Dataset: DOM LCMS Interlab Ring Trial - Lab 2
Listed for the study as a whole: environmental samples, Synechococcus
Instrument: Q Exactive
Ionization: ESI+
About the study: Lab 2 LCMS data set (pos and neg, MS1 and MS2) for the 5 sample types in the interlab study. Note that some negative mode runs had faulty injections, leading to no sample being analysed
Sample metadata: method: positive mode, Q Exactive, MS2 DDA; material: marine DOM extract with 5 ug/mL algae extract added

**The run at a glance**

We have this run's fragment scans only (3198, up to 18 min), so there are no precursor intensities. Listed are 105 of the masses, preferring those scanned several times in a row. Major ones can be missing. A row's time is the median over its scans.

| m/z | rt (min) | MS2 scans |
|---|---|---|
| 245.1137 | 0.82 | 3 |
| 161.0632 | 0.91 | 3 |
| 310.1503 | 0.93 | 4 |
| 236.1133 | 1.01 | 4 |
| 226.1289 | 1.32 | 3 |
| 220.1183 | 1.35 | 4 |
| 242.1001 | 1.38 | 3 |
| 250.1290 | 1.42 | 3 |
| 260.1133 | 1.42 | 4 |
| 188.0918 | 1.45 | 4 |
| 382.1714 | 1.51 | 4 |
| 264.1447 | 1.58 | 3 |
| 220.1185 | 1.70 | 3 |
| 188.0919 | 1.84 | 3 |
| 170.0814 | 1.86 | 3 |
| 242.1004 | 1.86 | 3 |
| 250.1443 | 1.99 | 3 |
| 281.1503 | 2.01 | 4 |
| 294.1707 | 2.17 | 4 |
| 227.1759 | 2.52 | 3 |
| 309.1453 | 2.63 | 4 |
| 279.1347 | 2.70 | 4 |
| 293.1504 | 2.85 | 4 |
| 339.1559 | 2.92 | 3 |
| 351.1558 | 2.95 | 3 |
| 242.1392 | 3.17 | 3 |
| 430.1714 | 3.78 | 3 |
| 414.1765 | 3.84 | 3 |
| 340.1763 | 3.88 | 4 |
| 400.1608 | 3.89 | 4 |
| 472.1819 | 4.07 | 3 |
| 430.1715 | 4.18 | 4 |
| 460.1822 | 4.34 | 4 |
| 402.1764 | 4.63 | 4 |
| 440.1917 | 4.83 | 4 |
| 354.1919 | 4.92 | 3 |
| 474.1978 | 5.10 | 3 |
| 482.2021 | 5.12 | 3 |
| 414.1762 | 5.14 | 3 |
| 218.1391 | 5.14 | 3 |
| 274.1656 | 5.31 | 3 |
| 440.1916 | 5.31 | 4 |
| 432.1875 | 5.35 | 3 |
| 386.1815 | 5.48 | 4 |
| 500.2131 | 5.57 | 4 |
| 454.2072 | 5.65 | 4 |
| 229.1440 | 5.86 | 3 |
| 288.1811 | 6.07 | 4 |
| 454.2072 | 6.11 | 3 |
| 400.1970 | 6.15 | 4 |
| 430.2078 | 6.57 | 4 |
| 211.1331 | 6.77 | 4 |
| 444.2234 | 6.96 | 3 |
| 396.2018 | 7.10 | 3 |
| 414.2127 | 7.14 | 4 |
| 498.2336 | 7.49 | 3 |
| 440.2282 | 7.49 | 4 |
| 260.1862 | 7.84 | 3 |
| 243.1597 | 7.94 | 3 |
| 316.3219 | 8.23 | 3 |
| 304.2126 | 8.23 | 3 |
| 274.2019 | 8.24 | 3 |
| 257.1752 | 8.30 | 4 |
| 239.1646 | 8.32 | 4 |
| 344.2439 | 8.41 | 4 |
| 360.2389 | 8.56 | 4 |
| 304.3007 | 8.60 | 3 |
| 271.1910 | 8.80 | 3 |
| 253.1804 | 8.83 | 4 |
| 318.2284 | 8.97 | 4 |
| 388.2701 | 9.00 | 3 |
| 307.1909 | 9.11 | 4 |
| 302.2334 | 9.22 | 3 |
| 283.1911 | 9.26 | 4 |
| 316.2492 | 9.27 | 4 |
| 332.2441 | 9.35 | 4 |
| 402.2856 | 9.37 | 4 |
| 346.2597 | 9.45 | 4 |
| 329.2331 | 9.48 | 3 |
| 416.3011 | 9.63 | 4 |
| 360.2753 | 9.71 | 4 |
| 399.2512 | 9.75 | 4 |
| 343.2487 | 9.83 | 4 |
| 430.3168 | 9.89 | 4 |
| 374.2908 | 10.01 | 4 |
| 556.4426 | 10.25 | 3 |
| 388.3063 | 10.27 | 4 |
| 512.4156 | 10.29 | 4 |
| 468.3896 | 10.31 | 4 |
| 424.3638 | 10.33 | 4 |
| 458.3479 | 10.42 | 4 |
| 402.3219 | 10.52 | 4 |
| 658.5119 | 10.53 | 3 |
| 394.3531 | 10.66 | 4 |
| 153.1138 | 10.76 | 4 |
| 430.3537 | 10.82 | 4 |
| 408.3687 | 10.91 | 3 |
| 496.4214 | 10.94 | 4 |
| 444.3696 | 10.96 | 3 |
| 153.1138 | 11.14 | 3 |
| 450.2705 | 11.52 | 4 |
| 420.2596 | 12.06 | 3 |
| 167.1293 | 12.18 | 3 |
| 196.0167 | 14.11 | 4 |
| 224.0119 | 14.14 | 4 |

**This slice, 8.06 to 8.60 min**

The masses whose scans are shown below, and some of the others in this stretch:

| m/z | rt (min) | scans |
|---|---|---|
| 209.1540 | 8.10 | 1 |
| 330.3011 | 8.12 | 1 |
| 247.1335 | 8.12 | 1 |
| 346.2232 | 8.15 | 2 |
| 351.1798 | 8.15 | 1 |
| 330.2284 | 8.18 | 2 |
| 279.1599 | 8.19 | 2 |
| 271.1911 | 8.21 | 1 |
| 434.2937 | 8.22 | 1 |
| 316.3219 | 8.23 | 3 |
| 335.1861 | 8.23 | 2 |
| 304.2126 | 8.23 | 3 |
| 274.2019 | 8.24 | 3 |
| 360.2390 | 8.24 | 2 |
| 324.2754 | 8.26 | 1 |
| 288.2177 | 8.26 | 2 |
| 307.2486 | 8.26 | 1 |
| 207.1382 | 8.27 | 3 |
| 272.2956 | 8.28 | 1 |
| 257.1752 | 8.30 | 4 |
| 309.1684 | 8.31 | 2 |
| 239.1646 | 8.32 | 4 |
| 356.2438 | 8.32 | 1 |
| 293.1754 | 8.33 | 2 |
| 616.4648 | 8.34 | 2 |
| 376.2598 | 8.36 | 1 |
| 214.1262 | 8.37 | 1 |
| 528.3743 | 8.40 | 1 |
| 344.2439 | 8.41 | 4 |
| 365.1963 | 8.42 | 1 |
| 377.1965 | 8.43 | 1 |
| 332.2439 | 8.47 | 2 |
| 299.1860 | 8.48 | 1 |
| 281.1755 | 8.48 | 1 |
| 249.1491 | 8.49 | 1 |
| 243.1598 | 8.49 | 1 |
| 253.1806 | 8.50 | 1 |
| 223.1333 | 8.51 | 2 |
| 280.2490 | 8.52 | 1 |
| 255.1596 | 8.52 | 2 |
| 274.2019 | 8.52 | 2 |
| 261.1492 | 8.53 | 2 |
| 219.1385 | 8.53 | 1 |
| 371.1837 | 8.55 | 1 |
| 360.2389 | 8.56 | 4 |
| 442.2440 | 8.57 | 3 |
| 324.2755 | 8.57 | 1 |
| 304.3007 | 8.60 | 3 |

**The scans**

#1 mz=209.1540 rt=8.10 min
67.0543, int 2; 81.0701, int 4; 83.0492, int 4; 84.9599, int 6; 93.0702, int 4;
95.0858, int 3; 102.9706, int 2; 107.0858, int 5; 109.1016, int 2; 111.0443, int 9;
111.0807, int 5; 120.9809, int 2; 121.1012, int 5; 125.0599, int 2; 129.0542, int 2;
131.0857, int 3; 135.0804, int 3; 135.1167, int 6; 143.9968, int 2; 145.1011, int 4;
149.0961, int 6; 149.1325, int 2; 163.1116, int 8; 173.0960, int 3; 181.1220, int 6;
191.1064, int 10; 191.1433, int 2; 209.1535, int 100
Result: Ion formula C13H21O2+; adduct and structure open.
Peak formulas, by exact mass:
  67.0543 = C5H7+
  81.0701 = C6H9+
  83.0492 = C5H7O+
  93.0702 = C7H9+
  95.0858 = C7H11+
  107.0858 = C8H11+
  109.1016 = C8H13+
  111.0443 = C6H7O2+ loss of C7H14
  111.0807 = C7H11O+ loss of C6H10O
  121.1012 = C9H13+ loss of C4H8O2
  125.0599 = C7H9O2+ loss of C6H12
  131.0857 = C10H11+
  135.0804 = C9H11O+ loss of C4H10O
  135.1167 = C10H15+ loss of C3H6O2
  145.1011 = C11H13+
  149.0961 = C10H13O+ loss of C3H8O
  149.1325 = C11H17+ loss of C2H4O2
  163.1116 = C11H15O+ loss of C2H6O
  181.1220 = C11H17O2+ loss of C2H4
  191.1433 = C13H19O+ loss of H2O
  209.1535 = precursor

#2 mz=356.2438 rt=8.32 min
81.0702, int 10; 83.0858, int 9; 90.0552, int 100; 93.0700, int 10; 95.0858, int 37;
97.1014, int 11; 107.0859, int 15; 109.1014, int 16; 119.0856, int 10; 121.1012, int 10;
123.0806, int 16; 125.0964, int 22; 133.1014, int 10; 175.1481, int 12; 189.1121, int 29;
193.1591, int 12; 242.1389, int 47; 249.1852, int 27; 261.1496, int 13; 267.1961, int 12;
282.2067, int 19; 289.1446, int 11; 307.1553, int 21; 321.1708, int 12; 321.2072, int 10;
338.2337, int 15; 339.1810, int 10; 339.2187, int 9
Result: Ion formula C19H34NO5+; adduct and structure open. Likely class: Carboxylic acids and derivatives.
Peak formulas, by exact mass:
  81.0702 = C6H9+
  83.0858 = C6H11+
  90.0552 = C3H8NO2+
  93.0700 = C7H9+
  95.0858 = C7H11+
  97.1014 = C7H13+
  107.0859 = C8H11+
  109.1014 = C8H13+
  119.0856 = C9H11+
  121.1012 = C9H13+
  125.0964 = C8H13O+
  133.1014 = C10H13+
  175.1481 = C13H19+
  189.1121 = C9H17O4+
  193.1591 = C13H21O+
  242.1389 = C12H20NO4+
  249.1852 = C16H25O2+
  261.1496 = C16H21O3+
  267.1961 = C16H27O3+ loss of C3H7NO2
  282.2067 = C16H28NO3+ loss of C3H6O2
  321.2072 = C19H29O4+ loss of H2O + NH3
  338.2337 = C19H32NO4+ loss of H2O

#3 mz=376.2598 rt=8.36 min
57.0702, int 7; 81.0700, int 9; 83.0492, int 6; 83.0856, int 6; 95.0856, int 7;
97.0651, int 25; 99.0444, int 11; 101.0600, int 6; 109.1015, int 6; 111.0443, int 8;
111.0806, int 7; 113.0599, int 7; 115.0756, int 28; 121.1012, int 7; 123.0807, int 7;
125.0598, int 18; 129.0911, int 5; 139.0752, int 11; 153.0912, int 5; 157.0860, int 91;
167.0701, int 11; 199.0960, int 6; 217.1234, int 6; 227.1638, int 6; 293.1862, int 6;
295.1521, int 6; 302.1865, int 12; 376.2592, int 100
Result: Ion C21H34N3O3+, likely [M+H]+ of C21H33N3O3; structure open.
Candidates for C21H33N3O3 [M+H]+, with the chance of each:
  0.27 CC(C)(C)C(=O)Nc1cc(NC(=O)C(C)(C)C)cc(NC(=O)C(C)(C)C)c1
  0.73 not listed
Peak formulas, by exact mass:
  57.0702 = C4H9+
  81.0700 = C6H9+
  83.0492 = C5H7O+
  83.0856 = C6H11+
  95.0856 = C7H11+
  97.0651 = C6H9O+
  99.0444 = C5H7O2+
  101.0600 = C5H9O2+
  109.1015 = C8H13+
  111.0443 = C6H7O2+
  111.0806 = C7H11O+
  113.0599 = C6H9O2+
  115.0756 = C6H11O2+
  121.1012 = C9H13+
  125.0598 = C7H9O2+
  129.0911 = C7H13O2+
  139.0752 = C8H11O2+
  153.0912 = C9H13O2+
  157.0860 = C8H13O3+
  167.0701 = C9H11O3+
  217.1234 = C14H17O2+
  227.1638 = C13H23O3+
  293.1862 = C16H25N2O3+ loss of C5H9N
  302.1865 = C17H24N3O2+ loss of C4H10O
  376.2592 = precursor

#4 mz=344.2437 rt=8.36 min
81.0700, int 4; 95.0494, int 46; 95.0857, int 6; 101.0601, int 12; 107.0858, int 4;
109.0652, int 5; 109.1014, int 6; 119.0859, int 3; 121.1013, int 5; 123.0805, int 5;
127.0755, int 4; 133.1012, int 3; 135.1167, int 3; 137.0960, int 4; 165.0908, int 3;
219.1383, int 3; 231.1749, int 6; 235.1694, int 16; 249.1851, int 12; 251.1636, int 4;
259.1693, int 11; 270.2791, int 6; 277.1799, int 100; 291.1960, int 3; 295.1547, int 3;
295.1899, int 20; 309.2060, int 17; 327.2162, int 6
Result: Ion formula C18H34NO5+; adduct and structure open.
Peak formulas, by exact mass:
  81.0700 = C6H9+
  95.0494 = C6H7O+
  95.0857 = C7H11+
  101.0601 = C5H9O2+
  107.0858 = C8H11+
  109.0652 = C7H9O+
  109.1014 = C8H13+
  121.1013 = C9H13+
  231.1749 = C16H23O+
  235.1694 = C15H23O2+
  249.1851 = C16H25O2+
  251.1636 = C15H23O3+
  259.1693 = C17H23O2+
  277.1799 = C17H25O3+
  295.1899 = C17H27O4+
  309.2060 = C18H29O4+ loss of H2O + NH3
  327.2162 = C18H31O5+ loss of NH3

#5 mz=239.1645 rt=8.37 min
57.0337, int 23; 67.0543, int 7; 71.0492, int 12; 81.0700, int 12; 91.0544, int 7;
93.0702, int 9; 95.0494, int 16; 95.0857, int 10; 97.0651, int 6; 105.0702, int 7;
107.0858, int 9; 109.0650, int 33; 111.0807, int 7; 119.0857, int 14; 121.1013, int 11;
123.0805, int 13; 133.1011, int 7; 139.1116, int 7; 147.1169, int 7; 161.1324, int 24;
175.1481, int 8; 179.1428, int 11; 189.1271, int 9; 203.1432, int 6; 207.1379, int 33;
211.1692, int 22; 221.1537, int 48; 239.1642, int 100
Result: Level 3: related to the [M+H]+ ion of Methyl jasmonate, CCC=CCC1C(=O)CCC1CC(=O)OC, with +CH2 (+14.0157 Da). 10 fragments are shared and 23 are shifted. That gives C14H22O3 ([M+H]+). The formula is firmer than the structure.
Peak formulas, by exact mass:
  57.0337 = C3H5O+
  67.0543 = C5H7+
  71.0492 = C4H7O+
  81.0700 = C6H9+
  91.0544 = C7H7+
  93.0702 = C7H9+
  95.0494 = C6H7O+
  95.0857 = C7H11+
  97.0651 = C6H9O+
  105.0702 = C8H9+
  107.0858 = C8H11+
  109.0650 = C7H9O+
  111.0807 = C7H11O+
  119.0857 = C9H11+
  121.1013 = C9H13+
  133.1011 = C10H13+
  147.1169 = C11H15+ loss of C3H8O3
  161.1324 = C12H17+ loss of C2H6O3
  175.1481 = C13H19+ loss of CH2O2 + H2O
  179.1428 = C12H19O+ loss of C2H4O2
  189.1271 = C13H17O+
  203.1432 = C14H19O+ loss of 2 H2O
  207.1379 = C13H19O2+ loss of CH4O
  221.1537 = C14H21O2+ loss of H2O
  239.1642 = precursor

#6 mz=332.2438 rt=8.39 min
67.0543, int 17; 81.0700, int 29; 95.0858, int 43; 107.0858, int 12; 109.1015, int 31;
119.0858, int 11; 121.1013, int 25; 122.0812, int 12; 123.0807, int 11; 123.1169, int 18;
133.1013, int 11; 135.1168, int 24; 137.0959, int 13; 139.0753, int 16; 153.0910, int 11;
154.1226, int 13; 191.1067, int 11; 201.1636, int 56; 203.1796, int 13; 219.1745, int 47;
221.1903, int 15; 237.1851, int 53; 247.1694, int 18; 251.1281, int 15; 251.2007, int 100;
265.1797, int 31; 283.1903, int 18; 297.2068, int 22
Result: Ion formula C17H34NO5+; adduct and structure open.
Peak formulas, by exact mass:
  67.0543 = C5H7+
  81.0700 = C6H9+
  95.0858 = C7H11+
  107.0858 = C8H11+
  109.1015 = C8H13+
  119.0858 = C9H11+
  121.1013 = C9H13+
  123.1169 = C9H15+
  133.1013 = C10H13+
  135.1168 = C10H15+
  137.0959 = C9H13O+
  139.0753 = C8H11O2+
  153.0910 = C9H13O2+
  154.1226 = C9H16NO+
  201.1636 = C15H21+
  203.1796 = C15H23+
  219.1745 = C15H23O+
  221.1903 = C15H25O+
  237.1851 = C15H25O2+
  247.1694 = C16H23O2+
  251.2007 = C16H27O2+
  265.1797 = C16H25O3+
  283.1903 = C16H27O4+
  297.2068 = C17H29O4+ loss of H2O + NH3

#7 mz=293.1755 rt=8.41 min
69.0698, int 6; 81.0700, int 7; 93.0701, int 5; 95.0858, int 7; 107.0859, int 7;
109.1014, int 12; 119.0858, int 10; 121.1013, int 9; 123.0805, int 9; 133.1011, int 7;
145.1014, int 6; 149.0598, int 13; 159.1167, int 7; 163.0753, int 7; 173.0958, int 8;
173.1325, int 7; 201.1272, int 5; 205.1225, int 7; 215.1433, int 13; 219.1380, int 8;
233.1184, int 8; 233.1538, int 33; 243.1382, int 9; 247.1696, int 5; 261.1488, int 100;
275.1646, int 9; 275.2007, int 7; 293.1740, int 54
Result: Ion formula C17H25O4+; adduct and structure open.
Peak formulas, by exact mass:
  69.0698 = C5H9+
  81.0700 = C6H9+
  93.0701 = C7H9+
  95.0858 = C7H11+
  107.0859 = C8H11+
  109.1014 = C8H13+
  119.0858 = C9H11+
  121.1013 = C9H13+
  133.1011 = C10H13+
  145.1014 = C11H13+
  149.0598 = C9H9O2+
  159.1167 = C12H15+
  163.0753 = C10H11O2+
  173.0958 = C12H13O+
  173.1325 = C13H17+
  201.1272 = C14H17O+ loss of C3H8O3
  205.1225 = C13H17O2+ loss of C4H8O2
  215.1433 = C15H19O+ loss of C2H6O3
  219.1380 = C14H19O2+ loss of C3H6O2
  233.1184 = C14H17O3+ loss of C3H8O
  233.1538 = C15H21O2+ loss of C2H4O2
  243.1382 = C16H19O2+
  247.1696 = C16H23O2+ loss of CH2O2
  261.1488 = C16H21O3+ loss of CH4O
  275.1646 = C17H23O3+ loss of H2O
  293.1740 = precursor

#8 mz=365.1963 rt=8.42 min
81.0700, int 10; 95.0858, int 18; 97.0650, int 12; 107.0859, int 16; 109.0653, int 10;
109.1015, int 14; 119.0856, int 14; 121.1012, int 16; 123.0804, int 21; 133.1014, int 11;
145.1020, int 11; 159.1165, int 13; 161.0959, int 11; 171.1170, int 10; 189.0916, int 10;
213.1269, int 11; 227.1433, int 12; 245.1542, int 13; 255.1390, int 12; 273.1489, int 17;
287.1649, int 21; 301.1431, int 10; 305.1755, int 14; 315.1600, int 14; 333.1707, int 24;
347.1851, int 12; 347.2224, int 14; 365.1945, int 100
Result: Ion formula C20H29O6+; adduct and structure open.
Peak formulas, by exact mass:
  81.0700 = C6H9+
  95.0858 = C7H11+
  97.0650 = C6H9O+
  107.0859 = C8H11+
  109.0653 = C7H9O+
  109.1015 = C8H13+
  119.0856 = C9H11+
  121.1012 = C9H13+
  133.1014 = C10H13+
  145.1020 = C11H13+
  159.1165 = C12H15+
  161.0959 = C11H13O+
  171.1170 = C13H15+
  189.0916 = C12H13O2+
  213.1269 = C15H17O+
  227.1433 = C16H19O+
  245.1542 = C16H21O2+
  255.1390 = C17H19O2+
  273.1489 = C17H21O3+ loss of C3H8O3
  287.1649 = C18H23O3+ loss of C2H6O3
  301.1431 = C18H21O4+
  305.1755 = C18H25O4+ loss of C2H4O2
  315.1600 = C19H23O4+
  333.1707 = C19H25O5+ loss of CH4O
  347.1851 = C20H27O5+ loss of H2O
  365.1945 = precursor

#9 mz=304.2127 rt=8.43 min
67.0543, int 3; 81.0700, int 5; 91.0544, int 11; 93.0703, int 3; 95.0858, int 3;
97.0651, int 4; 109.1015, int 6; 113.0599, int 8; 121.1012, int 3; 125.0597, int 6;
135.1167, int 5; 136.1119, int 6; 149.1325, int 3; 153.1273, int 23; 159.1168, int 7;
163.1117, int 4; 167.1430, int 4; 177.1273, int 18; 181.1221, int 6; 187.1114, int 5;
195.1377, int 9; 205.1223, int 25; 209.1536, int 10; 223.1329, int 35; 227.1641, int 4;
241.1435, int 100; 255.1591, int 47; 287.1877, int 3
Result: Ion formula C15H30NO5+; adduct and structure open.
Peak formulas, by exact mass:
  81.0700 = C6H9+
  91.0544 = C7H7+
  97.0651 = C6H9O+
  109.1015 = C8H13+
  113.0599 = C6H9O2+
  125.0597 = C7H9O2+
  135.1167 = C10H15+
  153.1273 = C10H17O+
  159.1168 = C12H15+
  163.1117 = C11H15O+
  177.1273 = C12H17O+
  187.1114 = C13H15O+
  195.1377 = C12H19O2+
  205.1223 = C13H17O2+
  209.1536 = C13H21O2+
  223.1329 = C13H19O3+
  227.1641 = C13H23O3+ loss of C2H7NO2
  241.1435 = C13H21O4+
  255.1591 = C14H23O4+

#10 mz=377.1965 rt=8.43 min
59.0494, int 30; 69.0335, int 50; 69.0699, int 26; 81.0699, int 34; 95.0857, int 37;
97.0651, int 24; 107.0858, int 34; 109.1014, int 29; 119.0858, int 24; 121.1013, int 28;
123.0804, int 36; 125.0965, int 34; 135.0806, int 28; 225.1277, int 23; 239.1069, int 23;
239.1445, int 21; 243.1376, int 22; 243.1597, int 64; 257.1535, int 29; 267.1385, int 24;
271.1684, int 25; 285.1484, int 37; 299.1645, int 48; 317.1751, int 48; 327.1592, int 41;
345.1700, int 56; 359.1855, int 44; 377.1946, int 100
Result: Ion formula C21H29O6+; adduct and structure open.
Peak formulas, by exact mass:
  59.0494 = C3H7O+
  69.0335 = C4H5O+
  69.0699 = C5H9+
  81.0699 = C6H9+
  95.0857 = C7H11+
  97.0651 = C6H9O+
  107.0858 = C8H11+
  109.1014 = C8H13+
  119.0858 = C9H11+
  121.1013 = C9H13+
  125.0965 = C8H13O+
  135.0806 = C9H11O+
  225.1277 = C16H17O+
  243.1376 = C16H19O2+
  243.1597 = C13H23O4+
  257.1535 = C17H21O2+
  267.1385 = C18H19O2+
  271.1684 = C18H23O2+
  285.1484 = C18H21O3+ loss of C3H8O3
  299.1645 = C19H23O3+ loss of C2H6O3
  317.1751 = C19H25O4+ loss of C2H4O2
  327.1592 = C20H23O4+
  345.1700 = C20H25O5+ loss of CH4O
  359.1855 = C21H27O5+ loss of H2O
  377.1946 = precursor

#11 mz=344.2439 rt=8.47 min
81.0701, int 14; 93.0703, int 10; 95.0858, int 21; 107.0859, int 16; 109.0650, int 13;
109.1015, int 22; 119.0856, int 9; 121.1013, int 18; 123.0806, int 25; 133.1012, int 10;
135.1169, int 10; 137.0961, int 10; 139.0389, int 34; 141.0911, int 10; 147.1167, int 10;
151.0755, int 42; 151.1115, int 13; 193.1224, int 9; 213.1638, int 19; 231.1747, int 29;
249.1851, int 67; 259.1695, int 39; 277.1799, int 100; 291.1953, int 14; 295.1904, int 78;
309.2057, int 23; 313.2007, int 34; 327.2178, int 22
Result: Ion formula C18H34NO5+; adduct and structure open.
Peak formulas, by exact mass:
  81.0701 = C6H9+
  93.0703 = C7H9+
  95.0858 = C7H11+
  107.0859 = C8H11+
  109.0650 = C7H9O+
  109.1015 = C8H13+
  119.0856 = C9H11+
  121.1013 = C9H13+
  133.1012 = C10H13+
  135.1169 = C10H15+
  137.0961 = C9H13O+
  139.0389 = C7H7O3+
  141.0911 = C8H13O2+
  147.1167 = C11H15+
  151.0755 = C9H11O2+
  151.1115 = C10H15O+
  213.1638 = C16H21+
  231.1747 = C16H23O+
  249.1851 = C16H25O2+
  259.1695 = C17H23O2+
  277.1799 = C17H25O3+
  291.1953 = C18H27O3+ loss of 2 H2O + NH3
  295.1904 = C17H27O4+
  309.2057 = C18H29O4+ loss of H2O + NH3
  313.2007 = C17H29O5+ loss of CH5N
  327.2178 = C18H31O5+ loss of NH3

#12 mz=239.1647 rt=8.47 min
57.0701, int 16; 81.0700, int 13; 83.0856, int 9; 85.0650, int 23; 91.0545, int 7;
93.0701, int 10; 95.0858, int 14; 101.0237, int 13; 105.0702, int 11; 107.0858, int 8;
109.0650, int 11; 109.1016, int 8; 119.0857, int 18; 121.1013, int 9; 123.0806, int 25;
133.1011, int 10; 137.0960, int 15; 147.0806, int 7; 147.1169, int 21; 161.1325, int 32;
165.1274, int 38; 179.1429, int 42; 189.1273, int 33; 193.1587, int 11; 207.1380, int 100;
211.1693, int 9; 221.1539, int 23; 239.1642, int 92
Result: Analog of Methyl jasmonate (CCC=CCC1C(=O)CCC1CC(=O)OC); mass difference +14.0157, +CH2. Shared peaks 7, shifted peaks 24. So [M+H]+ of C14H22O3. Likely change: one more CH2 (methylated form or homolog). The link is tentative.
Peak formulas, by exact mass:
  57.0701 = C4H9+
  81.0700 = C6H9+
  83.0856 = C6H11+
  85.0650 = C5H9O+
  91.0545 = C7H7+
  93.0701 = C7H9+
  95.0858 = C7H11+
  105.0702 = C8H9+
  107.0858 = C8H11+
  109.0650 = C7H9O+
  109.1016 = C8H13+
  119.0857 = C9H11+
  121.1013 = C9H13+
  133.1011 = C10H13+
  137.0960 = C9H13O+
  147.1169 = C11H15+ loss of C3H8O3
  161.1325 = C12H17+ loss of C2H6O3
  165.1274 = C11H17O+ loss of C3H6O2
  179.1429 = C12H19O+ loss of C2H4O2
  189.1273 = C13H17O+
  207.1380 = C13H19O2+ loss of CH4O
  221.1539 = C14H21O2+ loss of H2O
  239.1642 = precursor

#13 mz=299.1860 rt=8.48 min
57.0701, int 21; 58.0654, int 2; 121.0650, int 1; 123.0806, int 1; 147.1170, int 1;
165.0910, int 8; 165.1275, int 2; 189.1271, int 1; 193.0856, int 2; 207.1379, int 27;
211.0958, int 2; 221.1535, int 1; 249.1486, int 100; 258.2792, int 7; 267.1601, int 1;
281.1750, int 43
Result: Ion formula C16H27O5+; adduct and structure open.
Peak formulas, by exact mass:
  57.0701 = C4H9+
  165.0910 = C10H13O2+
  207.1379 = C13H19O2+ loss of C3H8O3
  249.1486 = C15H21O3+
  281.1750 = C16H25O4+ loss of H2O

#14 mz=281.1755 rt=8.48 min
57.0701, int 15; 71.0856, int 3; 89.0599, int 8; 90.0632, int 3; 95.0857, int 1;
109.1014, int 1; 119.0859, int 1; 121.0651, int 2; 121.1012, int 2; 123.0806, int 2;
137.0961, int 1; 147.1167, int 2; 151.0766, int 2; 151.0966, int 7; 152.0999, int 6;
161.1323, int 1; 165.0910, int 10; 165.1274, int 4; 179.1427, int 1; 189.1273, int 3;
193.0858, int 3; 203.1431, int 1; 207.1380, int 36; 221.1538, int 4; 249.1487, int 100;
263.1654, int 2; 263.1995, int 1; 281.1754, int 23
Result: Ion formula C16H25O4+; adduct and structure open.
Peak formulas, by exact mass:
  57.0701 = C4H9+
  151.0966 = C6H15O4+
  165.0910 = C10H13O2+
  165.1274 = C11H17O+
  207.1380 = C13H19O2+ loss of C3H6O2
  221.1538 = C14H21O2+ loss of C2H4O2
  249.1487 = C15H21O3+ loss of CH4O
  281.1754 = precursor

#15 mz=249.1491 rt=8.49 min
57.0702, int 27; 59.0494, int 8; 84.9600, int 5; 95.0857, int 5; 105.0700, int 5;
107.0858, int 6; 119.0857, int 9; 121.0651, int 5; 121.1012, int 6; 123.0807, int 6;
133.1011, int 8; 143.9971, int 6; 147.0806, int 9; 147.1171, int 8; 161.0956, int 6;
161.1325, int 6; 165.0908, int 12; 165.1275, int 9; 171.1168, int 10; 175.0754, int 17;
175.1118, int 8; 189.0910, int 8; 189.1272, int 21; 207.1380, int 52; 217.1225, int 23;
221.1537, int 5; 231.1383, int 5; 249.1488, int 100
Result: Ion formula C15H21O3+; adduct and structure open.
Peak formulas, by exact mass:
  57.0702 = C4H9+
  59.0494 = C3H7O+
  95.0857 = C7H11+
  105.0700 = C8H9+
  107.0858 = C8H11+
  119.0857 = C9H11+
  121.0651 = C8H9O+
  121.1012 = C9H13+
  133.1011 = C10H13+
  147.0806 = C10H11O+
  147.1171 = C11H15+
  161.0956 = C11H13O+ loss of C4H8O2
  161.1325 = C12H17+ loss of C3H4O3
  165.0908 = C10H13O2+ loss of C5H8O
  165.1275 = C11H17O+ loss of C4H4O2
  171.1168 = C13H15+ loss of C2H6O3
  175.0754 = C11H11O2+ loss of C4H10O
  175.1118 = C12H15O+ loss of C3H6O2
  189.0910 = C12H13O2+ loss of C3H8O
  189.1272 = C13H17O+ loss of C2H4O2
  207.1380 = C13H19O2+ loss of C2H2O
  217.1225 = C14H17O2+ loss of CH4O
  221.1537 = C14H21O2+ loss of CO
  231.1383 = C15H19O2+ loss of H2O
  249.1488 = precursor

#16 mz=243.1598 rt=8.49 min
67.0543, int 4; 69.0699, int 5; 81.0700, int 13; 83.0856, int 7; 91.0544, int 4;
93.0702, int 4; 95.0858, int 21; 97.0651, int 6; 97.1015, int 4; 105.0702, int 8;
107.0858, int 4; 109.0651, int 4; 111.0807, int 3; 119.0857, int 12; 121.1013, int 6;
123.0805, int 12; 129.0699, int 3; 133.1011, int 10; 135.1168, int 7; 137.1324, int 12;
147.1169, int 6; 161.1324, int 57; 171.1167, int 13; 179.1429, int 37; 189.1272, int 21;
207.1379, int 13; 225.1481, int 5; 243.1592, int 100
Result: Ion formula C13H23O4+; adduct and structure open.
Peak formulas, by exact mass:
  67.0543 = C5H7+
  69.0699 = C5H9+
  81.0700 = C6H9+
  83.0856 = C6H11+
  91.0544 = C7H7+
  93.0702 = C7H9+
  95.0858 = C7H11+
  97.0651 = C6H9O+
  97.1015 = C7H13+
  105.0702 = C8H9+
  107.0858 = C8H11+
  109.0651 = C7H9O+
  111.0807 = C7H11O+
  119.0857 = C9H11+
  121.1013 = C9H13+
  129.0699 = C10H9+
  133.1011 = C10H13+
  135.1168 = C10H15+
  137.1324 = C10H17+
  147.1169 = C11H15+
  161.1324 = C12H17+
  171.1167 = C13H15+
  179.1429 = C12H19O+ loss of CH2O2 + H2O
  189.1272 = C13H17O+ loss of 3 H2O
  207.1379 = C13H19O2+ loss of 2 H2O
  225.1481 = C13H21O3+ loss of H2O
  243.1592 = precursor

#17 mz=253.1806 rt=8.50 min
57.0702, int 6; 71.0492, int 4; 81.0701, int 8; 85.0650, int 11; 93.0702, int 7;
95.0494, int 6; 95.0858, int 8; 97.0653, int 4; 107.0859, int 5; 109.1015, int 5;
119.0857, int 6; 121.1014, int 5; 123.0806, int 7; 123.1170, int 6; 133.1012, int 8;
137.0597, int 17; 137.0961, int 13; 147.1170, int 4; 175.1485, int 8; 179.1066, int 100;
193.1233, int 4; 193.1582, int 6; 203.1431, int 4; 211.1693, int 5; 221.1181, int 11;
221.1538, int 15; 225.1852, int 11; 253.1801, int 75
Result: Ion formula C15H25O3+; adduct and structure open.
Peak formulas, by exact mass:
  57.0702 = C4H9+
  81.0701 = C6H9+
  85.0650 = C5H9O+
  93.0702 = C7H9+
  95.0494 = C6H7O+
  95.0858 = C7H11+
  97.0653 = C6H9O+
  107.0859 = C8H11+
  109.1015 = C8H13+
  119.0857 = C9H11+
  121.1014 = C9H13+
  123.1170 = C9H15+
  133.1012 = C10H13+
  137.0597 = C8H9O2+
  137.0961 = C9H13O+
  175.1485 = C13H19+ loss of C2H6O3
  179.1066 = C11H15O2+ loss of C4H10O
  193.1582 = C13H21O+ loss of C2H4O2
  211.1693 = C13H23O2+ loss of C2H2O
  221.1538 = C14H21O2+ loss of CH4O
  225.1852 = C14H25O2+ loss of CO
  253.1801 = precursor

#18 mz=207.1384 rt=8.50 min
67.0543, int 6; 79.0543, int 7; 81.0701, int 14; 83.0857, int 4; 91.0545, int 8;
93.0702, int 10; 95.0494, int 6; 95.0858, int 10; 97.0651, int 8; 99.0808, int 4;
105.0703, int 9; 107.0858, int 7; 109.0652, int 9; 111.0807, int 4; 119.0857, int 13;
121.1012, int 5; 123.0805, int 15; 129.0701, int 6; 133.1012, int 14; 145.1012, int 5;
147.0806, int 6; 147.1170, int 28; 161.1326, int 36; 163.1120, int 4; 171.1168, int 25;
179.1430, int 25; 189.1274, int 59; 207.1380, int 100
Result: Ion formula C13H19O2+; adduct and structure open.
Peak formulas, by exact mass:
  67.0543 = C5H7+
  79.0543 = C6H7+
  81.0701 = C6H9+
  83.0857 = C6H11+
  91.0545 = C7H7+
  93.0702 = C7H9+
  95.0494 = C6H7O+
  95.0858 = C7H11+
  97.0651 = C6H9O+
  99.0808 = C6H11O+
  105.0703 = C8H9+
  107.0858 = C8H11+
  109.0652 = C7H9O+ loss of C6H10O
  111.0807 = C7H11O+ loss of C6H8O
  119.0857 = C9H11+ loss of C4H8O2
  121.1012 = C9H13+ loss of C4H6O2
  129.0701 = C10H9+
  133.1012 = C10H13+ loss of C3H6O2
  145.1012 = C11H13+ loss of C2H6O2
  147.0806 = C10H11O+ loss of C3H8O
  147.1170 = C11H15+ loss of C2H4O2
  161.1326 = C12H17+ loss of CH2O2
  163.1120 = C11H15O+ loss of C2H4O
  171.1168 = C13H15+ loss of 2 H2O
  179.1430 = C12H19O+ loss of CO
  189.1274 = C13H17O+ loss of H2O
  207.1380 = precursor

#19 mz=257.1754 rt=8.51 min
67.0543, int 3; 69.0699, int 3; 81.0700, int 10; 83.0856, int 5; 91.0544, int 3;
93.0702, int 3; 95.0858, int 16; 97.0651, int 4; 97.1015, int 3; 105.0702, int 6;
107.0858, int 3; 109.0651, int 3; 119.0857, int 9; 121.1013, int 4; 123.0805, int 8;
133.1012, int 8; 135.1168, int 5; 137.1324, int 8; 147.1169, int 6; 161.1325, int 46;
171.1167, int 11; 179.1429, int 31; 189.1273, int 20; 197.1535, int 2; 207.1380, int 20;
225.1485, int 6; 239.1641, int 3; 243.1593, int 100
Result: Ion formula C14H25O4+; adduct and structure open.
Peak formulas, by exact mass:
  81.0700 = C6H9+
  83.0856 = C6H11+
  95.0858 = C7H11+
  97.0651 = C6H9O+
  105.0702 = C8H9+
  119.0857 = C9H11+
  121.1013 = C9H13+
  133.1012 = C10H13+
  135.1168 = C10H15+
  137.1324 = C10H17+
  147.1169 = C11H15+
  161.1325 = C12H17+
  171.1167 = C13H15+
  179.1429 = C12H19O+ loss of C2H6O3
  189.1273 = C13H17O+
  207.1380 = C13H19O2+
  225.1485 = C13H21O3+ loss of CH4O
  243.1593 = C13H23O4+ loss of CH2

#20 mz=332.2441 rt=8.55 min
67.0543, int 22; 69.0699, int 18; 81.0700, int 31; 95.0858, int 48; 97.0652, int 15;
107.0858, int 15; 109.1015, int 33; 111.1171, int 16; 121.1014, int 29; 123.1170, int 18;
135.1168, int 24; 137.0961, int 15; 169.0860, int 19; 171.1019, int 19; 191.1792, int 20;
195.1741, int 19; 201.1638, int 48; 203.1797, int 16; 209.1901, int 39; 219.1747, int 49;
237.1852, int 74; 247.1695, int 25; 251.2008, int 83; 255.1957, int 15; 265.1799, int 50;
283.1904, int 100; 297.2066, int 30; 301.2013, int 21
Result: Ion C17H34NO5+, likely [M+NH4]+ of C17H30O5; structure open.
Peak formulas, by exact mass:
  67.0543 = C5H7+
  69.0699 = C5H9+
  81.0700 = C6H9+
  95.0858 = C7H11+
  97.0652 = C6H9O+
  107.0858 = C8H11+
  109.1015 = C8H13+
  111.1171 = C8H15+
  121.1014 = C9H13+
  123.1170 = C9H15+
  135.1168 = C10H15+
  137.0961 = C9H13O+
  169.0860 = C9H13O3+
  171.1019 = C9H15O3+
  191.1792 = C14H23+
  195.1741 = C13H23O+
  201.1638 = C15H21+
  203.1797 = C15H23+
  209.1901 = C14H25O+
  219.1747 = C15H23O+
  237.1852 = C15H25O2+
  247.1695 = C16H23O2+
  251.2008 = C16H27O2+
  255.1957 = C15H27O3+ loss of C2H7NO2
  265.1799 = C16H25O3+
  283.1904 = C16H27O4+
  297.2066 = C17H29O4+ loss of H2O + NH3
  301.2013 = C16H29O5+ loss of CH5N

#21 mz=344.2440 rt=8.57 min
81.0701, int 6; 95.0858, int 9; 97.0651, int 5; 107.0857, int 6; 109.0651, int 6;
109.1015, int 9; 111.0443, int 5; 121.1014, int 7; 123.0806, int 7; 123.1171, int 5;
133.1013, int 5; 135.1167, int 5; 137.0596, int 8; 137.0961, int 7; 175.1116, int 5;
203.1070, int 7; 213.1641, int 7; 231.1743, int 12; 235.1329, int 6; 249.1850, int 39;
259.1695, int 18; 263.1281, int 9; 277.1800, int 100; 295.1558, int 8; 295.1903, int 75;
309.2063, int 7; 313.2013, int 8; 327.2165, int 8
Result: Ion C18H34NO5+, likely [M+NH4]+ of C18H30O5; structure open.
Peak formulas, by exact mass:
  81.0701 = C6H9+
  95.0858 = C7H11+
  97.0651 = C6H9O+
  107.0857 = C8H11+
  109.0651 = C7H9O+
  109.1015 = C8H13+
  111.0443 = C6H7O2+
  121.1014 = C9H13+
  123.1171 = C9H15+
  133.1013 = C10H13+
  135.1167 = C10H15+
  137.0596 = C8H9O2+
  137.0961 = C9H13O+
  175.1116 = C12H15O+
  213.1641 = C16H21+
  231.1743 = C16H23O+
  249.1850 = C16H25O2+
  259.1695 = C17H23O2+
  277.1800 = C17H25O3+
  295.1903 = C17H27O4+
  309.2063 = C18H29O4+ loss of H2O + NH3
  313.2013 = C17H29O5+ loss of CH5N
  327.2165 = C18H31O5+ loss of NH3

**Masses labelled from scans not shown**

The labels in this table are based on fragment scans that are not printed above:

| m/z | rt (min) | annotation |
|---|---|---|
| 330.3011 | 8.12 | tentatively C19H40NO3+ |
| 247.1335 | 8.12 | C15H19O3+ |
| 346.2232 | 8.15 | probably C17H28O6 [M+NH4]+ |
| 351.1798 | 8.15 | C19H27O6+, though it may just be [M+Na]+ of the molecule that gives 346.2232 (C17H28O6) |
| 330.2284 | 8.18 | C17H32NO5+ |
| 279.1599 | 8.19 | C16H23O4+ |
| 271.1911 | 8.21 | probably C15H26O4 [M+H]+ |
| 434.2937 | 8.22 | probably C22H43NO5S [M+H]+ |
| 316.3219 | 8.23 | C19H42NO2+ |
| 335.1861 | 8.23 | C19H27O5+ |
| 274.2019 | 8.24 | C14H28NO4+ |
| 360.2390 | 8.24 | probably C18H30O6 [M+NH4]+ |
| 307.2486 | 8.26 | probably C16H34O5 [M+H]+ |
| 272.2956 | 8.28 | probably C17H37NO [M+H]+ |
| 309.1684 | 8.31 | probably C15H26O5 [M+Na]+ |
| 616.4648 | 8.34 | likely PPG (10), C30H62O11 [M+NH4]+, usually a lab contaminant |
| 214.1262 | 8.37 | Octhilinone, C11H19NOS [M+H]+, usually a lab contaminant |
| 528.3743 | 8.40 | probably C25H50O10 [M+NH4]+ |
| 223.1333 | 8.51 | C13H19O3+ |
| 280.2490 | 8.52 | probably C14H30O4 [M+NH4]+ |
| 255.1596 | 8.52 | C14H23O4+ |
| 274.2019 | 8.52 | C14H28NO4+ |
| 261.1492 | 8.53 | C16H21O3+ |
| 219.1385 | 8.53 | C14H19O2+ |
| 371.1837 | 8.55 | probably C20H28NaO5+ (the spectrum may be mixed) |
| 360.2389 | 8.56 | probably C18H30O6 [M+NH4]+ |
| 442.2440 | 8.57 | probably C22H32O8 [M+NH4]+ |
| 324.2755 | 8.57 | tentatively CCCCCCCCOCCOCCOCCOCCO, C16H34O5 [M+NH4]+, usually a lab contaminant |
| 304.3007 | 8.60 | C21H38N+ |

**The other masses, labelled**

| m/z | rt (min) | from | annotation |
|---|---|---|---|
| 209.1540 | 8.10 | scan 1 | C13H21O2+ |
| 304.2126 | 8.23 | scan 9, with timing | probably [M+NH4]+ of the molecule that gives 309.1684 (C15H26O5) |
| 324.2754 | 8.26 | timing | probably [M+NH4]+ of the molecule that gives 307.2486 (C16H34O5) |
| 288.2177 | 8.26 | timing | probably [M+NH4]+ of the molecule that gives 271.1911 (C15H26O4) |
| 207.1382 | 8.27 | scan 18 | C13H19O2+ |
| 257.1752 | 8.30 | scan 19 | C14H25O4+ |
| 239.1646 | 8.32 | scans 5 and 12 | probably C14H22O3 [M+H]+ |
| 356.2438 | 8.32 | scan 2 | C19H34NO5+ |
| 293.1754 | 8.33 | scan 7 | C17H25O4+ |
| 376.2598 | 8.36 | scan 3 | probably C21H33N3O3 [M+H]+ |
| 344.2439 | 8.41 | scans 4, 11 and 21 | probably C18H30O5 [M+NH4]+ |
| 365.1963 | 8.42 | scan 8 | C20H29O6+ |
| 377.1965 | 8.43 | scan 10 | C21H29O6+ |
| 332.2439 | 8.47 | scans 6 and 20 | probably C17H30O5 [M+NH4]+ |
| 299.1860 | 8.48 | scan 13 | C16H27O5+ |
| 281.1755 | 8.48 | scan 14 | C16H25O4+ |
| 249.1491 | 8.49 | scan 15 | C15H21O3+ |
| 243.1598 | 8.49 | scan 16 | C13H23O4+ |
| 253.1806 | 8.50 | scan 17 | C15H25O3+ |

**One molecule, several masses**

- At 8.21 min, 2 masses probably come from one molecule, C15H26O4: 271.1911 [M+H]+ and 288.2177 [M+NH4]+.
- At 8.26 min, 2 masses probably come from one molecule, C16H34O5: 307.2486 [M+H]+ and 324.2754 [M+NH4]+.
- At 8.31 min, 2 masses probably come from one molecule, C15H26O5: 309.1684 [M+Na]+ and 304.2126 [M+NH4]+.